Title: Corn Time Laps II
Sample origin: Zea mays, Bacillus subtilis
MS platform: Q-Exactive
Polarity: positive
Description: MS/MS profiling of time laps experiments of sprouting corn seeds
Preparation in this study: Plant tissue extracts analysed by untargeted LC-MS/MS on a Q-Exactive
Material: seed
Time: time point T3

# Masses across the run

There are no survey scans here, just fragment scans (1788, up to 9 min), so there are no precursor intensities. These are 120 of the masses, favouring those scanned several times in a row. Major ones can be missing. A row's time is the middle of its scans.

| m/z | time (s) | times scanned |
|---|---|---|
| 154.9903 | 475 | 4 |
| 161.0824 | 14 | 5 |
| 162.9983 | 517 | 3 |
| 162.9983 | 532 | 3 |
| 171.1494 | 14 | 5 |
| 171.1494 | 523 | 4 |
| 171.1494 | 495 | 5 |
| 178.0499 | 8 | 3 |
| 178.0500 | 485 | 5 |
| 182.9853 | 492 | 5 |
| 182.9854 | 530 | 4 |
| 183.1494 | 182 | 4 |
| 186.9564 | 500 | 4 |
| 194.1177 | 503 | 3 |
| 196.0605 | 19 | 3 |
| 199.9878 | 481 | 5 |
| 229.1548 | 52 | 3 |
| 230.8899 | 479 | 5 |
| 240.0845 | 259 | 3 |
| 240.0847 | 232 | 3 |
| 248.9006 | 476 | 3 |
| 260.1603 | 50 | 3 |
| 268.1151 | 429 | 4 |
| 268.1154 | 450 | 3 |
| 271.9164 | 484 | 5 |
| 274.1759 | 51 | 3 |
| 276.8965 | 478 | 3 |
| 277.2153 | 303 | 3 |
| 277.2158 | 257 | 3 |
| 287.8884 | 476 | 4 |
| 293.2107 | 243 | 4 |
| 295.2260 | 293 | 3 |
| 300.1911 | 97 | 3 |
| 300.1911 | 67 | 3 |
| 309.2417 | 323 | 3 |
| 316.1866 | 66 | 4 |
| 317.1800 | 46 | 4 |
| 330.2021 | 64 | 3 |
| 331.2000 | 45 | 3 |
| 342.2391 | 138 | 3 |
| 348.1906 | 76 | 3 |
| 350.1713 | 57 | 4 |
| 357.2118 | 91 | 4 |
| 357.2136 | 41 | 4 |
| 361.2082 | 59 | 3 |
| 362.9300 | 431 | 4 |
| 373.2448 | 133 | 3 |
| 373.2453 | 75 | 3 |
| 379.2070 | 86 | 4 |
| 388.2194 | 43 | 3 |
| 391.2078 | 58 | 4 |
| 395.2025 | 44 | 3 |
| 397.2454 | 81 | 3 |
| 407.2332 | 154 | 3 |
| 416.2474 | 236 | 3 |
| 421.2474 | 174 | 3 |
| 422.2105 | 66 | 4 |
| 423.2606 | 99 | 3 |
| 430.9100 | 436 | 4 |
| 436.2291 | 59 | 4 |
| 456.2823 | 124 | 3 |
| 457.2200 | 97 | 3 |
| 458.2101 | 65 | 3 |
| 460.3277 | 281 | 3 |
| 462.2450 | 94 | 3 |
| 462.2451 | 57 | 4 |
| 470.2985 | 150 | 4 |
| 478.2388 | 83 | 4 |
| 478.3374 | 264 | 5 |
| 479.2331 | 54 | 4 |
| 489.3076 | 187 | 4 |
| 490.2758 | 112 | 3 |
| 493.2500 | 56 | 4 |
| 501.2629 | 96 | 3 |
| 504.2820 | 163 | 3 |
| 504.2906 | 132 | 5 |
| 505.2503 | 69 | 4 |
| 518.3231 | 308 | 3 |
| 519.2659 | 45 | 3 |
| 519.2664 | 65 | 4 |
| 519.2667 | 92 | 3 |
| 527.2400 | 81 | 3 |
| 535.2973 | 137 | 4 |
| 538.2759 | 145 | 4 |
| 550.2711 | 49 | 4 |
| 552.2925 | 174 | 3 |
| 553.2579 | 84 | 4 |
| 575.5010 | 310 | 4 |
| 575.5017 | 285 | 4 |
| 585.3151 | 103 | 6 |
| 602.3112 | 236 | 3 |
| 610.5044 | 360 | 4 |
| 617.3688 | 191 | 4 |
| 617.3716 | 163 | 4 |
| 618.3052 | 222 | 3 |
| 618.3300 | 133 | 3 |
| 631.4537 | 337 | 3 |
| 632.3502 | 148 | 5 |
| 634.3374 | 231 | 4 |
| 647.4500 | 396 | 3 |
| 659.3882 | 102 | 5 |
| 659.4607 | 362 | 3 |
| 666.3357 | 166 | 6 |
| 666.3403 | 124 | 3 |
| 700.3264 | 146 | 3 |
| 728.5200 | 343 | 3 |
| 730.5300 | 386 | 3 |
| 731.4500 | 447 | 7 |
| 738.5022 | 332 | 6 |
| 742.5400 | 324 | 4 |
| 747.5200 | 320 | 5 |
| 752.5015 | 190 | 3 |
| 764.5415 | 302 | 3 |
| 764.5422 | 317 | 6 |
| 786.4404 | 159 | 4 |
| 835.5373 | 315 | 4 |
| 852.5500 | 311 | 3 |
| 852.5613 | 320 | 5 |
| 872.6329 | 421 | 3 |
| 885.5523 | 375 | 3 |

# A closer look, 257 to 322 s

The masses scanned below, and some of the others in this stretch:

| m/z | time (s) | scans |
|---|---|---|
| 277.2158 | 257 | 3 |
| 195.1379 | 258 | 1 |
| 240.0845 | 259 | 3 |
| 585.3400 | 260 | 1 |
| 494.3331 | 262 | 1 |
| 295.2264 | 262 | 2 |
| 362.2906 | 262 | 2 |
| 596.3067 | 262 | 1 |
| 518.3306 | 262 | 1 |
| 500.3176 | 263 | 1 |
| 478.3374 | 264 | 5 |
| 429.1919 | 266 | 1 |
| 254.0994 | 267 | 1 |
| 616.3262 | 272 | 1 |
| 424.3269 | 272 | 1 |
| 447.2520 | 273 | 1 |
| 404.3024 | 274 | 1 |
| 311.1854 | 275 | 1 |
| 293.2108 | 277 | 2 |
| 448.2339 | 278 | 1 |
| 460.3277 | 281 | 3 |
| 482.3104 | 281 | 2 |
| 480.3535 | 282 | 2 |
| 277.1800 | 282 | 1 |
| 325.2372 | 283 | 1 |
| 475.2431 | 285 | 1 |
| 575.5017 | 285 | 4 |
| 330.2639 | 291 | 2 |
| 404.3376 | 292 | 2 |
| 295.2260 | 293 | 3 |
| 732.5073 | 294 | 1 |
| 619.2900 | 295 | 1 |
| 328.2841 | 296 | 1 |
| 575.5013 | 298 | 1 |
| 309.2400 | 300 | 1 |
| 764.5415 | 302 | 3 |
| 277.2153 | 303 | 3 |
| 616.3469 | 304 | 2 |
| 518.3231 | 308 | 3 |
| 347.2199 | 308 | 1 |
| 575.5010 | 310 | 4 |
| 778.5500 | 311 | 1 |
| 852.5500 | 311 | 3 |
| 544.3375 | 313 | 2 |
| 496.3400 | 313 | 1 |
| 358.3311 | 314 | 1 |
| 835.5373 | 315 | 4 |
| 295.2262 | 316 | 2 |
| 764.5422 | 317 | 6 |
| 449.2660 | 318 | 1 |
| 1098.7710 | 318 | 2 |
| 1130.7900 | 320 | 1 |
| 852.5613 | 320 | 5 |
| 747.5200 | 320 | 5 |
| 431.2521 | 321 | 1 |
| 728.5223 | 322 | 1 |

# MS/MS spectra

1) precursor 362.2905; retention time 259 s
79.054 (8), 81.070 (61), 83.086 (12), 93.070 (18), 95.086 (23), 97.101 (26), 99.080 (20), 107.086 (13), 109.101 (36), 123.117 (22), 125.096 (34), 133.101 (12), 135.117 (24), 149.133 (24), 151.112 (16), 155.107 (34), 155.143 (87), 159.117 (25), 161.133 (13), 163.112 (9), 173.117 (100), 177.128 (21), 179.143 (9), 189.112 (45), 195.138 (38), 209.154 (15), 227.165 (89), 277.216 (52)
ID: A weak lead: FA 19:1;O3, C19H36O5, [M+NH4]+.
Peaks:
m/z 79.054 C6H7+
m/z 81.070 C6H9+
m/z 83.086 C6H11+
m/z 93.070 C7H9+
m/z 95.086 C7H11+
m/z 97.101 C7H13+
m/z 99.080 C6H11O+
m/z 107.086 C8H11+
m/z 109.101 C8H13+
m/z 123.117 C9H15+
m/z 125.096 C8H13O+
m/z 133.101 C10H13+
m/z 135.117 C10H15+
m/z 149.133 C11H17+
m/z 151.112 C10H15O+
m/z 155.107 C9H15O2+
m/z 155.143 C10H19O+
m/z 159.117 C12H15+
m/z 161.133 C12H17+
m/z 163.112 C11H15O+
m/z 173.117 C9H17O3+ (C10H23NO2 lost)
m/z 177.128 C12H17O+
m/z 179.143 C12H19O+
m/z 189.112 C9H17O4+ (C10H23NO lost)
m/z 195.138 C12H19O2+
m/z 277.216 C18H29O2+

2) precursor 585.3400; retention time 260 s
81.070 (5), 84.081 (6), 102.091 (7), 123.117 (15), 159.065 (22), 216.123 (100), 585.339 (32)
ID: Best ion formula, uncertain: C29H49N2O10+.
Peaks:
m/z 81.070 C6H9+
m/z 84.081 C5H10N+
m/z 102.091 C5H12NO+
m/z 123.117 C9H15+
m/z 159.065 C7H11O4+
m/z 216.123 C10H18NO4+
m/z 585.339 C29H49N2O10+ precursor

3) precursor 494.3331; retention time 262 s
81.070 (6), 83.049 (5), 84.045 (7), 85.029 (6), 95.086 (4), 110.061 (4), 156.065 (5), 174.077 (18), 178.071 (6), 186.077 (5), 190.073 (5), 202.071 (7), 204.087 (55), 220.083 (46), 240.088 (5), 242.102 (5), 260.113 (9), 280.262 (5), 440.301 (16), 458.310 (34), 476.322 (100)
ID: Best ion formula, uncertain: C24H48NO9+. This scan alone may not settle the call.
Peaks:
m/z 81.070 C6H9+
m/z 83.049 C5H7O+
m/z 84.045 C4H6NO+
m/z 85.029 C4H5O2+
m/z 95.086 C7H11+
m/z 110.061 C6H8NO+
m/z 156.065 C7H10NO3+
m/z 174.077 C7H12NO4+
m/z 178.071 C6H12NO5+
m/z 186.077 C8H12NO4+
m/z 202.071 C8H12NO5+
m/z 204.087 C8H14NO5+
m/z 220.083 C8H14NO6+
m/z 240.088 C11H14NO5+
m/z 242.102 C11H16NO5+
m/z 260.113 C11H18NO6+
m/z 440.301 C24H42NO6+ (3 H2O lost)
m/z 458.310 C24H44NO7+ (2 H2O lost)
m/z 476.322 C24H46NO8+ (H2O lost)

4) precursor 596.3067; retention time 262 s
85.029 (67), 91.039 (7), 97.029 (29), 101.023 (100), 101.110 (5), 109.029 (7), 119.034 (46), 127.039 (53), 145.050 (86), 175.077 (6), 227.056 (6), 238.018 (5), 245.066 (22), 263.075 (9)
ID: Ion C30H46NO11+, likely [M+NH4]+ of C30H42O11; structure open.
Peaks:
m/z 85.029 C4H5O2+
m/z 91.039 C3H7O3+
m/z 97.029 C5H5O2+
m/z 101.023 C4H5O3+
m/z 109.029 C6H5O2+
m/z 119.034 C4H7O4+
m/z 127.039 C6H7O3+
m/z 145.050 C6H9O4+
m/z 227.056 C10H11O6+
m/z 245.066 C10H13O7+
m/z 263.075 C10H15O8+

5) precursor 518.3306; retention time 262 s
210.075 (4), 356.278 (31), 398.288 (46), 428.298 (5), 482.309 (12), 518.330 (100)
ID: Neutral losses: 2 H2O to 482.309, C6H10O5 to 356.278. Candidate ion formulas, none certain: C24H49NNaO9+, score 0.11.

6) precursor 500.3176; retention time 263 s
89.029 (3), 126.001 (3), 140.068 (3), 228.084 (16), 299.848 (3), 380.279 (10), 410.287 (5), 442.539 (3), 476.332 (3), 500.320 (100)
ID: Ion C24H47NNaO8+, likely [M+Na]+ of C24H47NO8; structure open. Another ion of the same compound would help confirm this.
Peaks:
m/z 140.068 C5H11NNaO2+
m/z 228.084 C8H15NNaO5+
m/z 380.279 C22H38NO4+
m/z 410.287 C21H41NNaO5+ (C3H6O3 lost)
m/z 500.320 C24H47NNaO8+ precursor

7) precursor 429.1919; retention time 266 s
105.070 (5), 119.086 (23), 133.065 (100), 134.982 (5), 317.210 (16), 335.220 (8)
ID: Best ion formula, uncertain: C24H29O7+.
Peaks:
m/z 105.070 C8H9+
m/z 119.086 C9H11+
m/z 133.065 C9H9O+

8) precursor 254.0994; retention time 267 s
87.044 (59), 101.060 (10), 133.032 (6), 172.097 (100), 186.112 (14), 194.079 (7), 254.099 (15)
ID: Tentatively 2-[acetyl(2-acetyloxyethyl)amino]ethyl acetate, CC(=O)OCCN(CCOC(C)=O)C(C)=O (C10H17NO5, [M+Na]+). Class: Carboxylic acids and derivatives.
Candidates for C10H17NO5 [M+Na]+, with the chance of each:
0.65 2-[acetyl(2-acetyloxyethyl)amino]ethyl acetate, CC(=O)OCCN(CCOC(C)=O)C(C)=O
0.35 something else
Peaks:
m/z 87.044 C4H7O2+ (C6H10NNaO3 lost)
m/z 101.060 C5H9O2+ (C5H8NNaO3 lost)
m/z 172.097 C8H14NO3+ (C2H3NaO2 lost)
m/z 186.112 C9H16NO3+ (CHNaO2 lost)
m/z 194.079 C8H13NNaO3+ (C2H4O2 lost)
m/z 254.099 C10H17NNaO5+ precursor

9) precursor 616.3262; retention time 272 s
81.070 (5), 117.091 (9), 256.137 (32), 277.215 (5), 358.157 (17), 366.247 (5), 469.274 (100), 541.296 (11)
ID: Best ion formula, uncertain: C29H50N3O9S+. This scan alone may not settle the call.
Peaks:
m/z 81.070 C6H9+
m/z 117.091 C6H13O2+
m/z 256.137 C13H22NO2S+
m/z 277.215 C18H29O2+
m/z 358.157 C16H26N2O5S+•
m/z 469.274 C24H41N2O5S+ (C5H9NO4 lost)
m/z 541.296 C27H45N2O7S+ (C2H5NO2 lost)

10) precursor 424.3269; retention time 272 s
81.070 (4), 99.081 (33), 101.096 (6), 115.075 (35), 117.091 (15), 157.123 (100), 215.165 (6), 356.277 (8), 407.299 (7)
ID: Tentatively C=CCOCC(C)OCC(C)OCC(C)OCC(C)OCC(C)OCC(C)O (C21H42O7, [M+NH4]+). Class: Organooxygen compounds.
Candidates for C21H42O7 [M+NH4]+, with the chance of each:
0.62 C=CCOCC(C)OCC(C)OCC(C)OCC(C)OCC(C)OCC(C)O
0.38 something else
Peaks:
m/z 81.070 C6H9+
m/z 99.081 C6H11O+
m/z 101.096 C6H13O+
m/z 115.075 C6H11O2+
m/z 117.091 C6H13O2+
m/z 157.123 C9H17O2+
m/z 407.299 C21H43O7+ (NH3 lost)

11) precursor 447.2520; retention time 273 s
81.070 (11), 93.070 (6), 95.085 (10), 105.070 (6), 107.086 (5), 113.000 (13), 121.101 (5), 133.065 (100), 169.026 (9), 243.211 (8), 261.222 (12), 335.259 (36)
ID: Best ion formula, uncertain: C22H40O7P+.
Candidates for C22H39O7P [M+H]+, with the chance of each:
0.17 CCC=CCC=CCC=CCCCCCCCC(=O)OCC(O)COP(=O)(O)OC (in silico)
0.83 something else
Peaks:
m/z 81.070 C6H9+
m/z 93.070 C7H9+
m/z 95.085 C7H11+
m/z 105.070 C8H9+
m/z 107.086 C8H11+
m/z 113.000 CH6O4P+
m/z 121.101 C9H13+
m/z 133.065 C9H9O+
m/z 169.026 C4H10O5P+
m/z 243.211 C18H27+
m/z 261.222 C18H29O+ (C4H11O6P lost)
m/z 335.259 C21H35O3+ (CH5O4P lost)

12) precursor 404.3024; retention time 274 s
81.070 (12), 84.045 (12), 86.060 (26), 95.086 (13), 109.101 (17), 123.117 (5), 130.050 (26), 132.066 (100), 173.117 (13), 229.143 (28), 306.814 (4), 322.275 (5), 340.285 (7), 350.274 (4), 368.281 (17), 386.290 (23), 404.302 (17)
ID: Ion C21H42NO6+, likely [M+H]+ of C21H41NO6; structure open.
Peaks:
m/z 81.070 C6H9+
m/z 84.045 C4H6NO+
m/z 86.060 C4H8NO+
m/z 95.086 C7H11+
m/z 109.101 C8H13+
m/z 123.117 C9H15+
m/z 130.050 C5H8NO3+
m/z 132.066 C5H10NO3+
m/z 173.117 C9H17O3+
m/z 229.143 C12H21O4+ (C9H21NO2 lost)
m/z 322.275 C20H36NO2+
m/z 340.285 C20H38NO3+ (CH2O2 + H2O lost)
m/z 368.281 C21H38NO4+ (2 H2O lost)
m/z 386.290 C21H40NO5+ (H2O lost)
m/z 404.302 C21H42NO6+ precursor

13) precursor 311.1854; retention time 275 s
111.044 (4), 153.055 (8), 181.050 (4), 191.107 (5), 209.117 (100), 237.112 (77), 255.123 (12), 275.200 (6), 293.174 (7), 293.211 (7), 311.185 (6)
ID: Ion C17H27O5+, likely [M+H]+ of C17H26O5; structure open.
Peaks:
m/z 111.044 C6H7O2+
m/z 153.055 C8H9O3+ (C9H18O2 lost)
m/z 181.050 C9H9O4+ (C8H18O lost)
m/z 191.107 C12H15O2+ (C5H12O3 lost)
m/z 209.117 C12H17O3+ (C5H10O2 lost)
m/z 237.112 C13H17O4+ (C4H10O lost)
m/z 255.123 C13H19O5+ (C4H8 lost)
m/z 293.174 C17H25O4+ (H2O lost)
m/z 311.185 C17H27O5+ precursor

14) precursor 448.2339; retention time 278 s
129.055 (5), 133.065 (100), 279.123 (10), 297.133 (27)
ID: Ion C24H34NO7+, likely [M+NH4]+ of C24H30O7; structure open. Class: Benzene and substituted derivatives.
Peaks:
m/z 129.055 C6H9O3+
m/z 133.065 C9H9O+
m/z 279.123 C15H19O5+ (C9H15NO2 lost)
m/z 297.133 C15H21O6+ (C9H13NO lost)

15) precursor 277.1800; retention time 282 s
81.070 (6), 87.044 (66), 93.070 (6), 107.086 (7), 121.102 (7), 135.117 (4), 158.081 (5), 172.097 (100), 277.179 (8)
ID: Best ion formula, uncertain: C17H25O3+. The call may need more than this one scan. Much of the strong signal is not assigned to this ion.

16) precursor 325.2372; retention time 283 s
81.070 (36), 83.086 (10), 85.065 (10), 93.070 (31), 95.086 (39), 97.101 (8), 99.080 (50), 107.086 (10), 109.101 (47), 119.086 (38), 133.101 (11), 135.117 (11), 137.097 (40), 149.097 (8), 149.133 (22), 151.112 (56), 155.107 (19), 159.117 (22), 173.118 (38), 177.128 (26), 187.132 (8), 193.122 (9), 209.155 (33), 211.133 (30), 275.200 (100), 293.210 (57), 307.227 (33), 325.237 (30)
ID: A weak lead: FA 18:3;O2 methyl ester, C19H32O4, [M+H]+.
Peaks:
m/z 81.070 C6H9+
m/z 83.086 C6H11+
m/z 85.065 C5H9O+
m/z 93.070 C7H9+
m/z 95.086 C7H11+
m/z 97.101 C7H13+
m/z 99.080 C6H11O+
m/z 107.086 C8H11+
m/z 109.101 C8H13+
m/z 119.086 C9H11+
m/z 133.101 C10H13+ (C9H20O4 lost)
m/z 135.117 C10H15+ (C9H18O4 lost)
m/z 137.097 C9H13O+ (C10H20O3 lost)
m/z 149.097 C10H13O+ (C9H20O3 lost)
m/z 149.133 C11H17+ (C8H16O4 lost)
m/z 151.112 C10H15O+ (C9H18O3 lost)
m/z 155.107 C9H15O2+ (C10H18O2 lost)
m/z 159.117 C12H15+
m/z 173.118 C9H17O3+ (C10H16O lost)
m/z 177.128 C12H17O+ (C7H16O3 lost)
m/z 187.132 C10H19O3+ (C9H14O lost)
m/z 193.122 C12H17O2+ (C7H16O2 lost)
m/z 209.155 C13H21O2+ (C6H12O2 lost)
m/z 211.133 C12H19O3+ (C7H14O lost)
m/z 275.200 C18H27O2+
m/z 293.210 C18H29O3+ (CH4O lost)
m/z 307.227 C19H31O3+ (H2O lost)
m/z 325.237 C19H33O4+ precursor

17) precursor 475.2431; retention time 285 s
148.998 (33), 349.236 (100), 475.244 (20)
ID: Best ion formula, uncertain: C21H41NaO8P+.
Peaks:
m/z 148.998 C2H7NaO4P+
m/z 349.236 C19H34NaO4+ (C2H7O4P lost)
m/z 475.244 C21H41NaO8P+ precursor

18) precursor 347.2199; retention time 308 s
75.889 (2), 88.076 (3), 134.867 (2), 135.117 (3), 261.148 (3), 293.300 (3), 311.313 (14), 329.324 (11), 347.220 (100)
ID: Small ions: 135.117 C10H15+, 88.076 C4H10NO+.

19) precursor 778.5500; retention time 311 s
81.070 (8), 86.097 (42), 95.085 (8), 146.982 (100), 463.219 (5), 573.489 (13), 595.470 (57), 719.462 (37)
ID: Small ions: 95.085 C7H11+, 86.097 C5H12N+, 81.070 C6H9+. Often a marker: 86.097 (leucine or isoleucine immonium); isomers are possible.

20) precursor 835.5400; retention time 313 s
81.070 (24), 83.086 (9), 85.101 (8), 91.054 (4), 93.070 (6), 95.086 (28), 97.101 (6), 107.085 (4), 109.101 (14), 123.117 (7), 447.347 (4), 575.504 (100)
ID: Small ions: 123.117 C9H15+, 109.101 C8H13+, 97.101 C7H13+, 95.086 C7H11+, 93.070 C7H9+, 85.101 C6H13+, 83.086 C6H11+, 81.070 C6H9+.

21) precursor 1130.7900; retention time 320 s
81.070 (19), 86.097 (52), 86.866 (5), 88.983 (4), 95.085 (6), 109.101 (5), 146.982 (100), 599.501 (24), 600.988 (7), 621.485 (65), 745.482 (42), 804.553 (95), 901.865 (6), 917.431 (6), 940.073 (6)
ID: Small ions: 109.101 C8H13+, 95.085 C7H11+, 86.097 C5H12N+, 81.070 C6H9+. Often a marker: 86.097 (leucine or isoleucine immonium); isomers are possible.

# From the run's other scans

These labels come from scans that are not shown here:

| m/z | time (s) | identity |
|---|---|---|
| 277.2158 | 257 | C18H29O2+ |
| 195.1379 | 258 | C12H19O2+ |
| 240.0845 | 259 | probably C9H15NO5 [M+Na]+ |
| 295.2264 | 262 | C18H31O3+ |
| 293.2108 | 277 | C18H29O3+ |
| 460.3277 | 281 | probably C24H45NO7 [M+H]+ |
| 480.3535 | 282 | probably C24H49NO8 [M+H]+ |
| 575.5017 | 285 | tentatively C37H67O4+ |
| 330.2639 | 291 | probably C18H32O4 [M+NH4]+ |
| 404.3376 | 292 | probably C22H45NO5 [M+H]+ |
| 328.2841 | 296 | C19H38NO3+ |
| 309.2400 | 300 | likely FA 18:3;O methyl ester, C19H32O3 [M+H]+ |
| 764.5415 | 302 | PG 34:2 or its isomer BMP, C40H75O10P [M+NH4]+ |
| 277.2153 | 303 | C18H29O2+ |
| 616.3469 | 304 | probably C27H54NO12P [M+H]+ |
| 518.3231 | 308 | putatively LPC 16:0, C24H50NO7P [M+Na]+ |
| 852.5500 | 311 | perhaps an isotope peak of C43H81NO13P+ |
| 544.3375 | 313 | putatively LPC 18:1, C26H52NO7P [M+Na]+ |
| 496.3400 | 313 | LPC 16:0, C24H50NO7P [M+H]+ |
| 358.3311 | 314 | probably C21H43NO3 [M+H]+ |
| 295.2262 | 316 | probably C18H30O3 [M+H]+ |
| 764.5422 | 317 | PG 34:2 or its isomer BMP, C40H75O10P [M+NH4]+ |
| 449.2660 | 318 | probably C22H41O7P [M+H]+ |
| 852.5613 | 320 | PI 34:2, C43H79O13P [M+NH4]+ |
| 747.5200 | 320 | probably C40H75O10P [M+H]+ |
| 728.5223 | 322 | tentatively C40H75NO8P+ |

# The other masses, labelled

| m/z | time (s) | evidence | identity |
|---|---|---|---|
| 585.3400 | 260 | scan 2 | tentatively C29H49N2O10+ |
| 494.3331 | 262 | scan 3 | tentatively C24H48NO9+ |
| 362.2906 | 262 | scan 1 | tentatively FA 19:1;O3, C19H36O5 [M+NH4]+ |
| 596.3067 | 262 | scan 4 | probably C30H42O11 [M+NH4]+ |
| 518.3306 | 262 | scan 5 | no label |
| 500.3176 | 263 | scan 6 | probably C24H47NO8 [M+Na]+ |
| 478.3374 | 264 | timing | probably [M+H]+ of the molecule that gives 500.3176 (C24H47NO8) |
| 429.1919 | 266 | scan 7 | tentatively C24H29O7+ |
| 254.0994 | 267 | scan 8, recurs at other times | tentatively 2-[acetyl(2-acetyloxyethyl)amino]ethyl acetate, C10H17NO5 [M+Na]+, usually a lab contaminant (perhaps background, or a peak's tail) |
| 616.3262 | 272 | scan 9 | tentatively C29H50N3O9S+ |
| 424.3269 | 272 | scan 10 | tentatively C=CCOCC(C)OCC(C)OCC(C)OCC(C)OCC(C)OCC(C)O, C21H42O7 [M+NH4]+, usually a lab contaminant |
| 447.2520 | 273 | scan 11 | tentatively C22H40O7P+ |
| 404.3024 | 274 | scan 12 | probably C21H41NO6 [M+H]+ |
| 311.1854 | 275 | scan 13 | probably C17H26O5 [M+H]+ |
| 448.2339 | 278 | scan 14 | probably C24H30O7 [M+NH4]+ |
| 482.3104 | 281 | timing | probably [M+Na]+ of the molecule that gives 460.3277 (C24H45NO7) |
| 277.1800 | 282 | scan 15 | tentatively C17H25O3+ (the spectrum may be mixed) |
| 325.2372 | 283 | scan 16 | tentatively FA 18:3;O2 methyl ester, C19H32O4 [M+H]+ |
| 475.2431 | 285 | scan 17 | tentatively C21H41NaO8P+ |
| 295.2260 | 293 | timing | probably [M+H-H2O]+ of the molecule that gives 330.2639 (C18H32O4) |
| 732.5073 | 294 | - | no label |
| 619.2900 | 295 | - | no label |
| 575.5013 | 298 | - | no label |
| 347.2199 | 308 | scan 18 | no label |
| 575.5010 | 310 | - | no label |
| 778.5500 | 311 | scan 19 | no label |
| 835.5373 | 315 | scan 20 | no label |
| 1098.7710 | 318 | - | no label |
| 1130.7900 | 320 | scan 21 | no label |
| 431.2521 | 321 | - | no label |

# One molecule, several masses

- At 263 s, 2 masses probably come from one molecule, C24H47NO8: 500.3176 [M+Na]+ and 478.3374 [M+H]+.
- At 281 s, 2 masses probably come from one molecule, C24H45NO7: 460.3277 [M+H]+ and 482.3104 [M+Na]+.
- At 291 s, 2 masses probably come from one molecule, C18H32O4: 330.2639 [M+NH4]+ and 295.2260 [M+H-H2O]+.